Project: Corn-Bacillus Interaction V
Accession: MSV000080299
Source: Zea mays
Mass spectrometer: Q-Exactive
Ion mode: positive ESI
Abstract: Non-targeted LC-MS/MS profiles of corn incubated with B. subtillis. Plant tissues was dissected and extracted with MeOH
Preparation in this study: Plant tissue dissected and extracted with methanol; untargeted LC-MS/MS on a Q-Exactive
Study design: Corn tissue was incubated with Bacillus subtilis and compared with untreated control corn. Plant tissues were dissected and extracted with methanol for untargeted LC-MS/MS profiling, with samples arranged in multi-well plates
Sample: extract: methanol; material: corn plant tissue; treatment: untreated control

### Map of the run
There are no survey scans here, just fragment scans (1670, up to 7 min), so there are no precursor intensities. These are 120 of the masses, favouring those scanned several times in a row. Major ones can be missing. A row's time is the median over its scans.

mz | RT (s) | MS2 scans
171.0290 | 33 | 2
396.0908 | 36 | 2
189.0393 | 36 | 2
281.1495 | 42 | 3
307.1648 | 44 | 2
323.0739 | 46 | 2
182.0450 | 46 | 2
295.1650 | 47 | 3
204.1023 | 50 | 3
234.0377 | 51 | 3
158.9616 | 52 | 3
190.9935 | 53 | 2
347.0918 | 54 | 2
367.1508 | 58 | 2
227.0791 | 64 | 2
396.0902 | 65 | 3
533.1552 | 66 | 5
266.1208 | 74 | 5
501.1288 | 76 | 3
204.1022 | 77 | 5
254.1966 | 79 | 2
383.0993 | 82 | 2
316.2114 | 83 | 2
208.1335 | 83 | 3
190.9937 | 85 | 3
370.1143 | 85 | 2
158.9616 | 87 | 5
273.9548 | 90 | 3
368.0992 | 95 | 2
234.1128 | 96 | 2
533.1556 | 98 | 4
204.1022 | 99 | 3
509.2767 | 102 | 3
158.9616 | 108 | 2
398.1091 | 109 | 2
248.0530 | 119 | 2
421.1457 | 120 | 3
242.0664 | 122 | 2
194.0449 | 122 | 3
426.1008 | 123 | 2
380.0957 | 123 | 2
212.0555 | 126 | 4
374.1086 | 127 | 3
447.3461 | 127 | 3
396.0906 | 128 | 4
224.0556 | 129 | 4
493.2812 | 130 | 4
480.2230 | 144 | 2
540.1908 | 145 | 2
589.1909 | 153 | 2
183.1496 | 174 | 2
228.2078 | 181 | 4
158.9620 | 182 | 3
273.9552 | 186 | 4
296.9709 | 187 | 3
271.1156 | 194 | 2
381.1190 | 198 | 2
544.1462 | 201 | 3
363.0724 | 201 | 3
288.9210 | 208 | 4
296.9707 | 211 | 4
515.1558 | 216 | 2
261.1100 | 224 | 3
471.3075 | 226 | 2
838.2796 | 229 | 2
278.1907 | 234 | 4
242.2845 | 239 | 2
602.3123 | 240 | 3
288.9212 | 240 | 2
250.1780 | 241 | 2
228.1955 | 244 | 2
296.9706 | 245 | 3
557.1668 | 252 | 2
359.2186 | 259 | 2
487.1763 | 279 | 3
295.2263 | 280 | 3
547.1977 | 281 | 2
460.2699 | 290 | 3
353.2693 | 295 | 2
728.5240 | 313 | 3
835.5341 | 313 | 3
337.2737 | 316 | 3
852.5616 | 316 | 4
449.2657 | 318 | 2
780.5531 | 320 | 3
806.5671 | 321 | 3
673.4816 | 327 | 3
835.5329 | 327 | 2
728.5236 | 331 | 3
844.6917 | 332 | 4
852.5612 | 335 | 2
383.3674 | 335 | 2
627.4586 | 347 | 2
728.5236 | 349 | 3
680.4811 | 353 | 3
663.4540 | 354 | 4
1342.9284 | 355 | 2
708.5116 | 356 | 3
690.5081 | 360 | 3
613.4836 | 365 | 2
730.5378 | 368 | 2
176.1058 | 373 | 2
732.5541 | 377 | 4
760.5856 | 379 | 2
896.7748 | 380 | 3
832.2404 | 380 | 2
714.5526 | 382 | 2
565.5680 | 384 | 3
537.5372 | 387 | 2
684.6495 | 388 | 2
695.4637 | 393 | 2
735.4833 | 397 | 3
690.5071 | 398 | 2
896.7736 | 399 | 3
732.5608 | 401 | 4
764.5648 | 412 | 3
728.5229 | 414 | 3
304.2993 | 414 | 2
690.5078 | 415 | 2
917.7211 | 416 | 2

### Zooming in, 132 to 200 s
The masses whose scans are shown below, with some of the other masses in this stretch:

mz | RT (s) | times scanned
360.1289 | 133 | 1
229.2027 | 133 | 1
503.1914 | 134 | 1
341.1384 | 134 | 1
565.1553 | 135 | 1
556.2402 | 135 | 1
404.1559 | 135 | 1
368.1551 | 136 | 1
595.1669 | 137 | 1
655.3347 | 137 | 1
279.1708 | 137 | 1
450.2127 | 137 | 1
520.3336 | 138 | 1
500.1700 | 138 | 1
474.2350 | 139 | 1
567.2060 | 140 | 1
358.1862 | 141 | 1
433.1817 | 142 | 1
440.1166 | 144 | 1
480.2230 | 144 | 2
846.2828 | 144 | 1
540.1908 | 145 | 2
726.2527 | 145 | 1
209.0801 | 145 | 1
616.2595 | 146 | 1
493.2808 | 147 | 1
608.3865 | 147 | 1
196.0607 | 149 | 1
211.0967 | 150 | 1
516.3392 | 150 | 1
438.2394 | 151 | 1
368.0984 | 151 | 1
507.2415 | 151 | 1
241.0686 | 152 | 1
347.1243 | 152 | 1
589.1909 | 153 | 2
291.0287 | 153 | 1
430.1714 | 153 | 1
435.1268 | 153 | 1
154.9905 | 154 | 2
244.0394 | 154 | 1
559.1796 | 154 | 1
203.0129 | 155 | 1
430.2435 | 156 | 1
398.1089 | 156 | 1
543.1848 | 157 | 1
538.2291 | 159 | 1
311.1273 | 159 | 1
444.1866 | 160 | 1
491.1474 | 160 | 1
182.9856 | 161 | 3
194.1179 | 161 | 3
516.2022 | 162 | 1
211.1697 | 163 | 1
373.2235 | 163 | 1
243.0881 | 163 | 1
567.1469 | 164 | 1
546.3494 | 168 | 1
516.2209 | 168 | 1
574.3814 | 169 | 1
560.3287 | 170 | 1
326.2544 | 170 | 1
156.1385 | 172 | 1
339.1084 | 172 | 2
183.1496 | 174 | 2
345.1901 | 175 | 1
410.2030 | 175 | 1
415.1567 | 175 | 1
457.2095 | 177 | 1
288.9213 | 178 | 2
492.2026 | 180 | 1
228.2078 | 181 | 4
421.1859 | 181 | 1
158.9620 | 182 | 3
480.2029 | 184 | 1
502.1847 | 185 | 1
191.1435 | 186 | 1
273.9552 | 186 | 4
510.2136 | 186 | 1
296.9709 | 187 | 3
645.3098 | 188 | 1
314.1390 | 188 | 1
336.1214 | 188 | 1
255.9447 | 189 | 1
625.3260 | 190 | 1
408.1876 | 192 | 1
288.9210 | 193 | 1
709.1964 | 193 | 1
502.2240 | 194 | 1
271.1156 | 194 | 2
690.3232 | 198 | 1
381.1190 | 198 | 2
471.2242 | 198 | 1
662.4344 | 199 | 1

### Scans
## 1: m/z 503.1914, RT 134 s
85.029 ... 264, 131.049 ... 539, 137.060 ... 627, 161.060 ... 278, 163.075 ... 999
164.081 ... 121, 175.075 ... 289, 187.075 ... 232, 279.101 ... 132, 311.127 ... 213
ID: The ion is C26H31O10+. Confidence 0.99.
Annotated peaks: m/z 85.029 C4H5O2+ | m/z 131.049 C9H7O+ | m/z 137.060 C8H9O2+ | m/z 161.060 C10H9O2+ | m/z 163.075 C10H11O2+ | m/z 175.075 C11H11O2+ | m/z 187.075 C12H11O2+ | m/z 279.101 C18H15O3+ | m/z 311.127 C19H19O4+ (C7H12O6 lost)

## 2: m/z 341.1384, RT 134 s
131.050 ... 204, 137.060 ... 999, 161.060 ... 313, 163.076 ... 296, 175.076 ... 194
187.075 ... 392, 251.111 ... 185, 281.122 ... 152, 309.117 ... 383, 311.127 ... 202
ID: The ion is C20H21O5+. Confidence 0.99.
Annotated peaks: m/z 131.050 C9H7O+ | m/z 137.060 C8H9O2+ | m/z 161.060 C10H9O2+ (C10H12O3 lost) | m/z 163.076 C10H11O2+ (C10H10O3 lost) | m/z 175.076 C11H11O2+ (C9H10O3 lost) | m/z 187.075 C12H11O2+ (C8H10O3 lost) | m/z 311.127 C19H19O4+ (CH2O lost)

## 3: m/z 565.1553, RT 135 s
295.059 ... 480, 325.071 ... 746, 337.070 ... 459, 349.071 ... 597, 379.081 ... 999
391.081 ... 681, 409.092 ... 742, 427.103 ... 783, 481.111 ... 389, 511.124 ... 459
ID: Putatively Isoschaftoside (C26H28O14, [M+H]+): c12c(O)c(C3OCC(O)C(O)C3O)c(O)c(C3OC(CO)C(O)C(O)C3O)c1oc(-c1ccc(O)cc1)cc2=O Ambiguous: Schaftoside (O=c1cc(-c2ccc(O)cc2)oc2c(C3OCC(O)C(O)C3O)c(O)c(C3OC(CO)C(O)C(O)C3O)c(O)c12) fits too. Compound class: Phenylpropanoids and polyketides / Flavonoids.
Annotated peaks: m/z 295.059 C17H11O5+ | m/z 325.071 C18H13O6+ | m/z 337.070 C19H13O6+ | m/z 427.103 C22H19O9+ (C4H10O5 lost) | m/z 481.111 C25H21O10+ | m/z 511.124 C26H23O11+ (3 H2O lost)

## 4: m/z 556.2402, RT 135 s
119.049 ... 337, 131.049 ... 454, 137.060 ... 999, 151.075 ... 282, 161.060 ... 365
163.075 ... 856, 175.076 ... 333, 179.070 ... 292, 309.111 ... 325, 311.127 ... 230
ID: [M+NH4]+ of C26H34O12; a weak lead is COc1cc(C(OC2OC(CO)C(O)C(O)C2O)C(CO)Oc2ccc(C=CCO)cc2OC)ccc1O or something close to it. Confidence 0.53.
Annotated peaks: m/z 119.049 C8H7O+ | m/z 131.049 C9H7O+ | m/z 137.060 C8H9O2+ | m/z 151.075 C9H11O2+ | m/z 161.060 C10H9O2+ | m/z 163.075 C10H11O2+ | m/z 175.076 C11H11O2+ | m/z 179.070 C10H11O3+

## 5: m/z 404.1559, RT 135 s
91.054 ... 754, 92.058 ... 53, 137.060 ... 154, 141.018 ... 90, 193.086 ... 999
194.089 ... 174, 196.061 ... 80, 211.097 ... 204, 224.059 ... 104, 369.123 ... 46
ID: Likely formula C17H22O10 ([M+NH4]+, ion C17H26NO10+). Confidence 0.98. Likely class: Organooxygen compounds.
Annotated peaks: m/z 91.054 C7H7+ | m/z 137.060 C8H9O2+ | m/z 141.018 C6H5O4+ | m/z 193.086 C11H13O3+ | m/z 196.061 C9H10NO4+ | m/z 211.097 C11H15O4+ (C6H11NO6 lost)
Chance of each structure for C17H22O10 [M+NH4]+: 0.07 O=C(Cc1ccccc1)OCC(CO)OC1OC(C(=O)O)C(O)C(O)C1O (in silico) | 0.04 O=C(Cc1ccccc1)OCC(O)COC1OC(C(=O)O)C(O)C(O)C1O (in silico) | 0.89 something else

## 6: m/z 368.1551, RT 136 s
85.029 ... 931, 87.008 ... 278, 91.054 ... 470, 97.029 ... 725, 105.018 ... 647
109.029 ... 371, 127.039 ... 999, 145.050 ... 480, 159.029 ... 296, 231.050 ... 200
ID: Likely formula C14H22O10 ([M+NH4]+, ion C14H26NO10+). Confidence 0.99.
Annotated peaks: m/z 85.029 C4H5O2+ | m/z 87.008 C3H3O3+ | m/z 91.054 C7H7+ | m/z 97.029 C5H5O2+ | m/z 105.018 C3H5O4+ | m/z 109.029 C6H5O2+ | m/z 127.039 C6H7O3+ | m/z 145.050 C6H9O4+ | m/z 159.029 C6H7O5+

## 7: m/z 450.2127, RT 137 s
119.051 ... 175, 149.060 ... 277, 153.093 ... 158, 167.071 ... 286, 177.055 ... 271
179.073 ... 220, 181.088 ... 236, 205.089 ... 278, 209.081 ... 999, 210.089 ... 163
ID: The ion is C23H32NO8+. Confidence 0.95.
Annotated peaks: m/z 149.060 C9H9O2+ | m/z 167.071 C9H11O3+ | m/z 177.055 C10H9O3+ | m/z 179.073 C13H9N+• | m/z 181.088 C13H11N+• | m/z 205.089 C15H11N+• | m/z 209.081 C11H13O4+ | m/z 210.089 C11H14O4+•

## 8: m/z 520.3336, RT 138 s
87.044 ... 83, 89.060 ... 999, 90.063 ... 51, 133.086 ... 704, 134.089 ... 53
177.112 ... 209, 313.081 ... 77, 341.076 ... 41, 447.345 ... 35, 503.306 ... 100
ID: [M+NH4]+ of undecaethylene glycol (C22H46O12); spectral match. OCCOCCOCCOCCOCCOCCOCCOCCOCCOCCOCCO. (Organooxygen compounds).
Annotated peaks: m/z 87.044 C4H7O2+ | m/z 89.060 C4H9O2+ (piece *CCOCCO) | m/z 133.086 C6H13O3+ (piece *CCOCCOCCO) | m/z 177.112 C8H17O4+ (piece *CCOCCOCCOCCO) | m/z 503.306 C22H47O12+ (NH3 lost)

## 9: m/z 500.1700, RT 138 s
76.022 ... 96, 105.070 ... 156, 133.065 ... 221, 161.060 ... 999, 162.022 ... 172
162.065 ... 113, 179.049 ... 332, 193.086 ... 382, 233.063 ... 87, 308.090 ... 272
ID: Likely formula C21H29N3O9S ([M+H]+, ion C21H30N3O9S+). Confidence 1.00.
Annotated peaks: m/z 76.022 C2H6NS+ | m/z 105.070 C8H9+ | m/z 133.065 C9H9O+ | m/z 161.060 C10H9O2+ | m/z 162.022 C5H8NO3S+ | m/z 193.086 C11H13O3+
Chance of each structure for C21H29N3O9S [M+H]+: 0.43 S-sinapylglutathione, COc1cc(C=CCSCC(NC(=O)CCC(N)C(=O)O)C(=O)NCC(=O)O)cc(OC)c1O | 0.06 sinapyl-glutathione, COc1cc(C=CCNC(CCC(=O)NC(CS)C(=O)NCC(=O)O)C(=O)O)cc(OC)c1O | 0.51 something else

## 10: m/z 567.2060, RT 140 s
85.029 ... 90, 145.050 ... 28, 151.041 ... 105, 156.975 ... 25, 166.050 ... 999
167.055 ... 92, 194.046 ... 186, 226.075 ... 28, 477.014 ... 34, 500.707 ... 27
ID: Likely formula C22H31NO15 ([M+NH4]+, ion C22H35N2O15+). Confidence 0.96. Likely class: Benzoxazines.
Annotated peaks: m/z 85.029 C4H5O2+ | m/z 166.050 C8H8NO3+ | m/z 194.046 C9H8NO4+
Chance of each structure for C22H31NO15 [M+NH4]+: 0.07 COc1ccc2c(c1)OC(OC1OC(CO)C(O)C(OC3OC(CO)C(O)C(O)C3O)C1O)C(=O)N2OC (in silico) | 0.05 COc1ccc2c(c1)OC(OC1OC(COC3OC(CO)C(O)C(O)C3O)C(O)C(O)C1O)C(=O)N2OC (in silico) | 0.04 COc1ccc2c(c1)OC(OC1OC(CO)C(OC3OC(CO)C(O)C(O)C3O)C(O)C1O)C(=O)N2OC (in silico) | 0.84 something else

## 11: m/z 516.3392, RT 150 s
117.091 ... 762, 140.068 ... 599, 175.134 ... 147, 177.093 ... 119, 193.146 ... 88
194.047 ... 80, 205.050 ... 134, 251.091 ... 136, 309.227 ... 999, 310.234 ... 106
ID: Ion formula probably C23H50NO11+. Another ion of the same compound would help confirm this. Confidence 0.73.
Annotated peaks: m/z 117.091 C6H13O2+ | m/z 205.050 C11H9O4+ | m/z 251.091 C13H15O5+ | m/z 309.227 C15H33O6+

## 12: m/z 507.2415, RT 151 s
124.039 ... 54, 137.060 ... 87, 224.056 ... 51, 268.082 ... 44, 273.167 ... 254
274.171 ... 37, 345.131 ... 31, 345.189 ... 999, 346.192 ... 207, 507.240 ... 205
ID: Likely formula C21H40O12 ([M+Na]+, ion C21H40NaO12+). Confidence 0.88.
Annotated peaks: m/z 137.060 C8H9O2+ | m/z 273.167 C12H26NaO5+ | m/z 345.189 C15H30NaO7+ (C6H10O5 lost) | m/z 507.240 precursor

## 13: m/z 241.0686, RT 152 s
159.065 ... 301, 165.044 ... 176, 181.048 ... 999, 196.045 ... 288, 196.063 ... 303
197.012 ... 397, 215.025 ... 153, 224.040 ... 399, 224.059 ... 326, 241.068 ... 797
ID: Likely formula C9H14O6 ([M+Na]+, ion C9H14NaO6+).

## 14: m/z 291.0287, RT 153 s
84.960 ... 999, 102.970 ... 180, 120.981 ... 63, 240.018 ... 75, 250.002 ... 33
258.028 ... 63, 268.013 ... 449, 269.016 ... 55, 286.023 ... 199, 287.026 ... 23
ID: Reads as calcium adduct ion (CaC11H11N2O5+). Confidence 0.65.

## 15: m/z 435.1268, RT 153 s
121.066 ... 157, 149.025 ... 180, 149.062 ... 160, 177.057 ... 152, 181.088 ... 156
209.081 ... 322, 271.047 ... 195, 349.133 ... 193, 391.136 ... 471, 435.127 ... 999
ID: Ion formula probably C19H24NaO10+. This scan alone may not settle the call.

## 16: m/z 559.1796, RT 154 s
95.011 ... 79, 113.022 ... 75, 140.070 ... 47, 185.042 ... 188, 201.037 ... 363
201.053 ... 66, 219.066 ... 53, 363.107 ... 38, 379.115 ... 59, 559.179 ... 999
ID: Likely formula C26H32O12 ([M+Na]+, ion C26H32NaO12+). Confidence 0.71.
Annotated peaks: m/z 95.011 C3H4NaO2+ | m/z 113.022 C3H6NaO3+ | m/z 185.042 C6H10NaO5+ | m/z 201.037 C6H10NaO6+ | m/z 201.053 C10H10NaO3+ | m/z 219.066 C12H11O4+ | m/z 379.115 C20H20NaO6+ (C6H12O6 lost) | m/z 559.179 precursor
Chance of each structure for C26H32O12 [M+Na]+: 0.08 1-Hydroxypinoresinol 1-O-glucoside, COc1cc(C2OCC3(OC4OC(CO)C(O)C(O)C4O)C(c4ccc(O)c(OC)c4)OCC23)ccc1O | 0.08 COc1cc(C(=O)C(CO)Oc2ccc(C=CCOC3OC(CO)C(O)C(O)C3O)cc2OC)ccc1O (in silico) | 0.84 something else

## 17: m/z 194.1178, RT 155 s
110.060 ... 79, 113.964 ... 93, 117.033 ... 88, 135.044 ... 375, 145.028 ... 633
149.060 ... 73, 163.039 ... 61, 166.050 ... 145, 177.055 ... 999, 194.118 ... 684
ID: The ion is C11H16NO2+. This scan alone may not settle the call. Some main peaks are unassigned, so the spectrum may be mixed.

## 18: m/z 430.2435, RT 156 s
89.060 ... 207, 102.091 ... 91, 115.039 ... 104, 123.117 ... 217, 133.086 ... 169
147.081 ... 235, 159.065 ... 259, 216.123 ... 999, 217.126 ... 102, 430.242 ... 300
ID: [M+H]+ of C21H35NO8, probably COC(=O)CCC(=O)OCCN1C(C)(C)CC(OC(=O)CCC(=O)OC)CC1(C)C. Confidence 0.75.
Annotated peaks: m/z 89.060 C4H9O2+ (piece *CCC(=O)OC) | m/z 102.091 C5H12NO+ | m/z 115.039 C5H7O3+ (piece *C(=O)CCC(=O)OC) | m/z 123.117 C9H15+ | m/z 133.086 C6H13O3+ | m/z 147.081 C10H11O+ | m/z 159.065 C7H11O4+ (piece *CCOC(=O)CCC(=O)OC) | m/z 216.123 C10H18NO4+ | m/z 430.242 precursor
Chance of each structure for C21H35NO8 [M+H]+: 0.75 COC(=O)CCC(=O)OCCN1C(C)(C)CC(OC(=O)CCC(=O)OC)CC1(C)C | 0.25 something else

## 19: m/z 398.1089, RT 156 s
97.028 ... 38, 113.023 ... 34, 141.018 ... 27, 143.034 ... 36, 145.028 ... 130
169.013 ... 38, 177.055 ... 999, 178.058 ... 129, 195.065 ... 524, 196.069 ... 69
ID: Ion formula probably C17H20NO10+. Another ion of the same compound would help confirm this. Confidence 0.53.
Annotated peaks: m/z 145.028 C9H5O2+ | m/z 177.055 C10H9O3+ | m/z 195.065 C10H11O4+

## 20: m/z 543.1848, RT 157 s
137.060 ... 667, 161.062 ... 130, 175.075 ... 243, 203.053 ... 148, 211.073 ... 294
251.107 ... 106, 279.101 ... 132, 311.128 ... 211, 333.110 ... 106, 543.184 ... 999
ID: [M+Na]+ of C26H32O11; a weak lead is COc1cc(C2Oc3c(OC)cc(C=CCOC4OC(CO)C(O)C(O)C4O)cc3C2CO)ccc1O or something close to it. Confidence 0.52. Likely class: 2-arylbenzofuran flavonoids.
Annotated peaks: m/z 137.060 C8H9O2+ | m/z 175.075 C11H11O2+ | m/z 203.053 C6H12NaO6+ | m/z 211.073 C12H12NaO2+ | m/z 251.107 C17H15O2+ | m/z 279.101 C18H15O3+ | m/z 311.128 C19H19O4+ | m/z 333.110 C19H18NaO4+ | m/z 543.184 precursor
Chance of each structure for C26H32O11 [M+Na]+: 0.35 COc1cc(C2Oc3c(OC)cc(C=CCOC4OC(CO)C(O)C(O)C4O)cc3C2CO)ccc1O | 0.08 Dehydrodiconiferyl alcohol 4-O-beta-D-glucopyranoside, COc1cc(C2Oc3c(OC)cc(C=CCO)cc3C2CO)ccc1OC1OC(CO)C(O)C(O)C1O | 0.57 something else

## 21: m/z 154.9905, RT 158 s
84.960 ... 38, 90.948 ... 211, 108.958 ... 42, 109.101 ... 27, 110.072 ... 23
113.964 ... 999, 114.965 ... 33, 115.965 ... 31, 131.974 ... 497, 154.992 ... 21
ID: Reads as inorganic or metal-containing ion. Confidence 0.80.

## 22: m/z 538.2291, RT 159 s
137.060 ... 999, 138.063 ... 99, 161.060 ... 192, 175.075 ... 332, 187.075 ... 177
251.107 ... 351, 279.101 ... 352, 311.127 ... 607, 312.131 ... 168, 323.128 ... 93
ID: Appears at about the same time as scan 20, and the two masses fit one molecule, C26H32O11, as [M+Na]+ there and [M+NH4]+ here. Without that clue: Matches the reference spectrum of Dehydrodiconiferyl alcohol 4-O-beta-D-glucopyranoside. Formula C26H32O11, ion [M+NH4]+, structure COc1cc(C2Oc3c(OC)cc(C=CCO)cc3C2CO)ccc1OC1OC(CO)C(O)C(O)C1O. No standard was run, so an isomer is possible. Compound class: Phenylpropanoids and polyketides > 2-arylbenzofuran flavonoids.
Annotated peaks: m/z 137.060 C8H9O2+ | m/z 161.060 C10H9O2+ | m/z 175.075 C11H11O2+ | m/z 187.075 C12H11O2+ | m/z 251.107 C17H15O2+ | m/z 279.101 C18H15O3+ | m/z 311.127 C19H19O4+

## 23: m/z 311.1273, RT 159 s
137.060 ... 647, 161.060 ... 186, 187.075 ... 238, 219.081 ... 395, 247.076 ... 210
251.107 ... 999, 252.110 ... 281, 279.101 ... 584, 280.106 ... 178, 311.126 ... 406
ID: Ion formula probably C19H19O4+. This scan alone may not settle the call. Confidence 0.66.
Annotated peaks: m/z 137.060 C8H9O2+ (C11H10O2 lost) | m/z 161.060 C10H9O2+ (C9H10O2 lost) | m/z 187.075 C12H11O2+ (C7H8O2 lost) | m/z 219.081 C16H11O+ (C3H8O3 lost) | m/z 247.076 C17H11O2+ | m/z 251.107 C17H15O2+ (C2H4O2 lost) | m/z 279.101 C18H15O3+ (CH4O lost) | m/z 311.126 precursor

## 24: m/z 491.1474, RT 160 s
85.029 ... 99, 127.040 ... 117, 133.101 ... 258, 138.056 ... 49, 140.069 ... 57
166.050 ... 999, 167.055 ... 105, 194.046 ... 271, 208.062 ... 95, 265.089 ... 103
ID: Low-mass fragments fit 133.101 C10H13+, 85.029 C4H5O2+.

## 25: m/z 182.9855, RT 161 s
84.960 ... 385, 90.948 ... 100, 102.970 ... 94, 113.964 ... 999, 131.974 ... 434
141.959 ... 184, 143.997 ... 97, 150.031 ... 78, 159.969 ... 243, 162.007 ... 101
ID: Reads as inorganic or metal-containing ion. Confidence 0.80.

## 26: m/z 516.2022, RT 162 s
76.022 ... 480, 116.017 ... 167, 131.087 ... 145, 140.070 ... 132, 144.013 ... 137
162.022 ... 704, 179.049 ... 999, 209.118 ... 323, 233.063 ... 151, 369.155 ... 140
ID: Likely formula C22H33N3O9S ([M+H]+, ion C22H34N3O9S+). Confidence 0.88. Likely class: Carboxylic acids and derivatives.
Annotated peaks: m/z 76.022 C2H6NS+ | m/z 116.017 C4H6NOS+ | m/z 140.070 C7H10NO2+ | m/z 162.022 C5H8NO3S+ | m/z 209.118 C12H17O3+ | m/z 233.063 C13H13O2S+ | m/z 369.155 C18H25O8+ (C4H9N3OS lost)
Chance of each structure for C22H33N3O9S [M+H]+: 0.06 CCC=CCC1C(=O)CC(SCC(NC(=O)CCC(N)C(=O)O)C(=O)NCC(=O)O)C1CC(=O)O (in silico) | 0.04 CCC=CC(SCC(NC(=O)CCC(N)C(=O)O)C(=O)NCC(=O)O)C1C(=O)CCC1CC(=O)O (in silico) | 0.90 something else

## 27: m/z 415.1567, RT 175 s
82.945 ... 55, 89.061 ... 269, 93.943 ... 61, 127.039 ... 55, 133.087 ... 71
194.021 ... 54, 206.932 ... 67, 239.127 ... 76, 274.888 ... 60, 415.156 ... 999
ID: Low-mass fragments fit 127.039 C6H7O3+, 89.061 C4H9O2+.

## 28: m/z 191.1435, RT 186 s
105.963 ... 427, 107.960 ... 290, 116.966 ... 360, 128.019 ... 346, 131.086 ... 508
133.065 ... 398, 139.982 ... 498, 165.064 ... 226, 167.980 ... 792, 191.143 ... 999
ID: Likely formula C13H18O ([M+H]+, ion C13H19O+). Some main peaks are unassigned, so the spectrum may be mixed.

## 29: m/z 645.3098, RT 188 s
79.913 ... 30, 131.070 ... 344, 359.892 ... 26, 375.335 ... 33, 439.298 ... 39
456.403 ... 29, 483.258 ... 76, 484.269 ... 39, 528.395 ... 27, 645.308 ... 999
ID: Precursor loses C6H10O5 to 483.258. Low-mass fragments fit 131.070 C6H11O3+.

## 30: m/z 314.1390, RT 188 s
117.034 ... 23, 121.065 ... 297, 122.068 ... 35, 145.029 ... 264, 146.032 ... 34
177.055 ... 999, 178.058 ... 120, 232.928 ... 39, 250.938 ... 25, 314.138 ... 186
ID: feruloyltyramine, C18H19NO4, [M+H]+, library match (level 2). SMILES COc1cc(C=CC(O)=NCCc2ccc(O)cc2)ccc1O.
Annotated peaks: m/z 117.034 C8H5O+ (C10H15NO3 lost) | m/z 121.065 C8H9O+ (piece *CCc1ccc(O)cc1) | m/z 145.029 C9H5O2+ (C9H15NO2 lost) | m/z 177.055 C10H9O3+ (C8H11NO lost) | m/z 314.138 precursor

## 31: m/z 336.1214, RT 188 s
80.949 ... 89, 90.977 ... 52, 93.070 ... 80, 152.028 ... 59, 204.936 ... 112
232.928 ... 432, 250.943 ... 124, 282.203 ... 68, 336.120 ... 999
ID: Comes out with scan 30, and the two masses fit one molecule, C18H19NO4, as [M+H]+ there and [M+Na]+ here. That would make the ion C18H19NNaO4+.

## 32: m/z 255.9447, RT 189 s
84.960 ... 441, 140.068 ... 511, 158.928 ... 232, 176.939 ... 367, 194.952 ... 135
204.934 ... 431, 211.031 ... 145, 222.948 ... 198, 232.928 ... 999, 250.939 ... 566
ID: Reads as inorganic or metal-containing ion. Confidence 0.80.

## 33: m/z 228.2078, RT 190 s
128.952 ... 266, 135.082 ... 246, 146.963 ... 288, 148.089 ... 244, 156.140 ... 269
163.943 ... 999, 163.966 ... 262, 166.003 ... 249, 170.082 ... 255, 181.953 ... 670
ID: No confident match or formula.

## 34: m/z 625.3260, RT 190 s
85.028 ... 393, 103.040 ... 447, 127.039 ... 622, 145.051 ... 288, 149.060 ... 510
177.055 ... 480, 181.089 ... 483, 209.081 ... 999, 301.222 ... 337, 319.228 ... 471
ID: Precursor loses C12H20O10 to 301.222. Low-mass fragments fit 127.039 C6H7O3+, 85.028 C4H5O2+.

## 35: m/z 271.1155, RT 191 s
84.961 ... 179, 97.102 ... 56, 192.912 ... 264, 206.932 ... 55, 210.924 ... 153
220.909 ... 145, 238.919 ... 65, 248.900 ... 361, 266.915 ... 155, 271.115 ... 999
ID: Reads as inorganic or metal-containing ion. Confidence 0.80.

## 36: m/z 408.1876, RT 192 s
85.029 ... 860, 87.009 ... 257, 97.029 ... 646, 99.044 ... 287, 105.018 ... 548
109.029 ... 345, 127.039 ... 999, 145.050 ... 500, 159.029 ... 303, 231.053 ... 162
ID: Likely formula C17H26O10 ([M+NH4]+, ion C17H30NO10+). Confidence 0.86.
Annotated peaks: m/z 85.029 C4H5O2+ | m/z 87.009 C3H3O3+ | m/z 97.029 C5H5O2+ | m/z 99.044 C5H7O2+ | m/z 105.018 C3H5O4+ | m/z 109.029 C6H5O2+ | m/z 127.039 C6H7O3+ | m/z 145.050 C6H9O4+ | m/z 159.029 C6H7O5+

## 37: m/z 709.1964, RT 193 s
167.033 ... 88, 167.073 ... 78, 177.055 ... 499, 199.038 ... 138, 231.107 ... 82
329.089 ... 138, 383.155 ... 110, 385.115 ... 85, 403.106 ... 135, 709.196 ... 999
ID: Likely formula C30H38O18 ([M+Na]+, ion C30H38NaO18+). This scan alone may not settle the call. Confidence 0.91.
Annotated peaks: m/z 167.033 C8H7O4+ | m/z 177.055 C10H9O3+ | m/z 199.038 C12H7O3+ | m/z 329.089 C14H17O9+ | m/z 385.115 C17H21O10+ | m/z 403.106 C11H24NaO14+ | m/z 709.196 precursor

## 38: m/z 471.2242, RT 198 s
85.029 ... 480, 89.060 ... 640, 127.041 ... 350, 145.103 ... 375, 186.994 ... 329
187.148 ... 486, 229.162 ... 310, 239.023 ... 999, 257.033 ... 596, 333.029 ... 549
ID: Likely formula C23H34O10 ([M+H]+, ion C23H35O10+). Some main peaks are unassigned, so the spectrum may be mixed.

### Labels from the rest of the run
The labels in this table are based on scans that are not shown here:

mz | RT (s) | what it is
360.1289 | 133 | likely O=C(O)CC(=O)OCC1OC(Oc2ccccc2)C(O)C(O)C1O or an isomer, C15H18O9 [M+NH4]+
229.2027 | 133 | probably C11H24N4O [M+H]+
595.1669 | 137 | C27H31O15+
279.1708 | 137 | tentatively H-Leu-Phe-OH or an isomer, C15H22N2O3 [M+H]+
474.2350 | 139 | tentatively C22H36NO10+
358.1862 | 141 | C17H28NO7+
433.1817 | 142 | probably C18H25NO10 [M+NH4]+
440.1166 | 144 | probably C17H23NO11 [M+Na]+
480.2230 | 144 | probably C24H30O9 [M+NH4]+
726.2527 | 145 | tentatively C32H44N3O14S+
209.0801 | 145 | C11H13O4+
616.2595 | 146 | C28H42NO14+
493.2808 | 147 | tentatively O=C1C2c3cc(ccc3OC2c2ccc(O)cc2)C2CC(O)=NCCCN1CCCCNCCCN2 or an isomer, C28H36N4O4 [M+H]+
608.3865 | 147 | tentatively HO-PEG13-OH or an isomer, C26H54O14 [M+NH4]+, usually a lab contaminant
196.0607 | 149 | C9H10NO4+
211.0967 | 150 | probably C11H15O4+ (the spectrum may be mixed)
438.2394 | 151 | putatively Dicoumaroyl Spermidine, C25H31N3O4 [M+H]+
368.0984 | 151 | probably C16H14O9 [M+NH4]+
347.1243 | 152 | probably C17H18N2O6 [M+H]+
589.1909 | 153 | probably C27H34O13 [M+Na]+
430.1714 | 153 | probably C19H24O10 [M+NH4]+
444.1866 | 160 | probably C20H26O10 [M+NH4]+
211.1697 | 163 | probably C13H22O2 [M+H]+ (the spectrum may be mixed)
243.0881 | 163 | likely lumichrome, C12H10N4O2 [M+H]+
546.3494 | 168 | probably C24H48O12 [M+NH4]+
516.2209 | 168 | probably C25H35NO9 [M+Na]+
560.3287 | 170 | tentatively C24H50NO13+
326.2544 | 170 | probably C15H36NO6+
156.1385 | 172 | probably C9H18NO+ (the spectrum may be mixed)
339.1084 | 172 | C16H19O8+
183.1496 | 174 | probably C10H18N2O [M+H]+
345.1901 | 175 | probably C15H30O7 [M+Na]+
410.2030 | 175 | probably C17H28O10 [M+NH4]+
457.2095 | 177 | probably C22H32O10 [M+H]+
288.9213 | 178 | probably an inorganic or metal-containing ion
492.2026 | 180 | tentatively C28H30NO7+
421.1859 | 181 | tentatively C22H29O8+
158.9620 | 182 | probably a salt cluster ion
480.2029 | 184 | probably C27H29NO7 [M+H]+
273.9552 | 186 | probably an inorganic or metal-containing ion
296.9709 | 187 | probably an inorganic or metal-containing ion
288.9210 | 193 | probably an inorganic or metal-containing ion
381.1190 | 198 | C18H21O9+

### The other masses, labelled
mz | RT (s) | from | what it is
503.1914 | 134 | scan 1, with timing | probably [M+H-2H2O]+ of the molecule that gives 556.2402 (C26H34O12)
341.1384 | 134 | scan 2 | C20H21O5+
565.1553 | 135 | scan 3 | putatively Isoschaftoside or an isomer, C26H28O14 [M+H]+
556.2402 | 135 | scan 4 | tentatively COc1cc(C(OC2OC(CO)C(O)C(O)C2O)C(CO)Oc2ccc(C=CCO)cc2OC)ccc1O or an isomer, C26H34O12 [M+NH4]+
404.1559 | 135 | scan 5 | probably C17H22O10 [M+NH4]+
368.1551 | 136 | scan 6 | probably C14H22O10 [M+NH4]+
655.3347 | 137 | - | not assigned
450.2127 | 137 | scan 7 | C23H32NO8+
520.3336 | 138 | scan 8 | putatively undecaethylene glycol, C22H46O12 [M+NH4]+, usually a lab contaminant
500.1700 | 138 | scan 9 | probably C21H29N3O9S [M+H]+
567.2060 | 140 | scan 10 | probably C22H31NO15 [M+NH4]+
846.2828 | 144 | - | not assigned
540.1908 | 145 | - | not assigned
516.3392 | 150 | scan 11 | tentatively C23H50NO11+
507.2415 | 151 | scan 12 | probably C21H40O12 [M+Na]+
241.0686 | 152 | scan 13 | probably C9H14O6 [M+Na]+
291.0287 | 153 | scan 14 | probably a calcium adduct ion
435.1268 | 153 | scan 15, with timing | probably [M+Na]+ of the molecule that gives 430.1714 (C19H24O10)
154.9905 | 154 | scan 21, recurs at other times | probably an inorganic or metal-containing ion (perhaps background, or a peak's tail)
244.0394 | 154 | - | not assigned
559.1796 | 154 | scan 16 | probably C26H32O12 [M+Na]+
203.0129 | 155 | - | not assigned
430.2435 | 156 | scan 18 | likely COC(=O)CCC(=O)OCCN1C(C)(C)CC(OC(=O)CCC(=O)OC)CC1(C)C, C21H35NO8 [M+H]+, usually a lab contaminant
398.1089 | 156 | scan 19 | tentatively C17H20NO10+
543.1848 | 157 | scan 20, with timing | tentatively COc1cc(C2Oc3c(OC)cc(C=CCOC4OC(CO)C(O)C(O)C4O)cc3C2CO)ccc1O or an isomer, C26H32O11 [M+Na]+, though it may just be [M+Na]+ of the molecule that gives 538.2291 (C26H32O11)
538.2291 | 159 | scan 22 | putatively Dehydrodiconiferyl alcohol 4-O-beta-D-glucopyranoside or an isomer, C26H32O11 [M+NH4]+
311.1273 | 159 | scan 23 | tentatively C19H19O4+
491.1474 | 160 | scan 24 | not assigned
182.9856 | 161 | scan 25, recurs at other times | probably an inorganic or metal-containing ion (perhaps background, or a peak's tail)
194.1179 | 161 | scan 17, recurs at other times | probably C11H16NO2+ (the spectrum may be mixed) (perhaps background, or a peak's tail)
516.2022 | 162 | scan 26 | probably C22H33N3O9S [M+H]+
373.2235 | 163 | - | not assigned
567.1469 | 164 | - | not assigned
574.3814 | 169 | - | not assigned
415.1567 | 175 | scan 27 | not assigned
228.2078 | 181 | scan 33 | not assigned
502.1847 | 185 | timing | probably [M+Na]+ of the molecule that gives 480.2029 (C27H29NO7)
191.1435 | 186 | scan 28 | probably C13H18O [M+H]+ (the spectrum may be mixed)
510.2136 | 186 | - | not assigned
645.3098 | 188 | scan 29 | not assigned
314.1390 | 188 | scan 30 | putatively feruloyltyramine, C18H19NO4 [M+H]+
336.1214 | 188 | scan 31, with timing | probably [M+Na]+ of the molecule that gives 314.1390 (putatively feruloyltyramine)
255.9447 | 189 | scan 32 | probably an inorganic or metal-containing ion
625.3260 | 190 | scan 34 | not assigned
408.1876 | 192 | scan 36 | probably C17H26O10 [M+NH4]+
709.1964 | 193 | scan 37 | probably C30H38O18 [M+Na]+
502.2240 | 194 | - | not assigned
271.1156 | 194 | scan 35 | probably an inorganic or metal-containing ion
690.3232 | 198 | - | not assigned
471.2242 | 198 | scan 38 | probably C23H34O10 [M+H]+ (the spectrum may be mixed)
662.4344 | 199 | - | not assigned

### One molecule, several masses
- At 135 s, 2 masses probably come from one molecule, tentatively COc1cc(C(OC2OC(CO)C(O)C(O)C2O)C(CO)Oc2ccc(C=CCO)cc2OC)ccc1O or an isomer (C26H34O12): 556.2402 [M+NH4]+ and 503.1914 [M+H-2H2O]+.
- At 153 s, 2 masses probably come from one molecule, C19H24O10: 430.1714 [M+NH4]+ and 435.1268 [M+Na]+.
- At 184 s, 2 masses probably come from one molecule, C27H29NO7: 480.2029 [M+H]+ and 502.1847 [M+Na]+.
- At 188 s, 2 masses probably come from one molecule, putatively feruloyltyramine (C18H19NO4): 314.1390 [M+H]+ and 336.1214 [M+Na]+.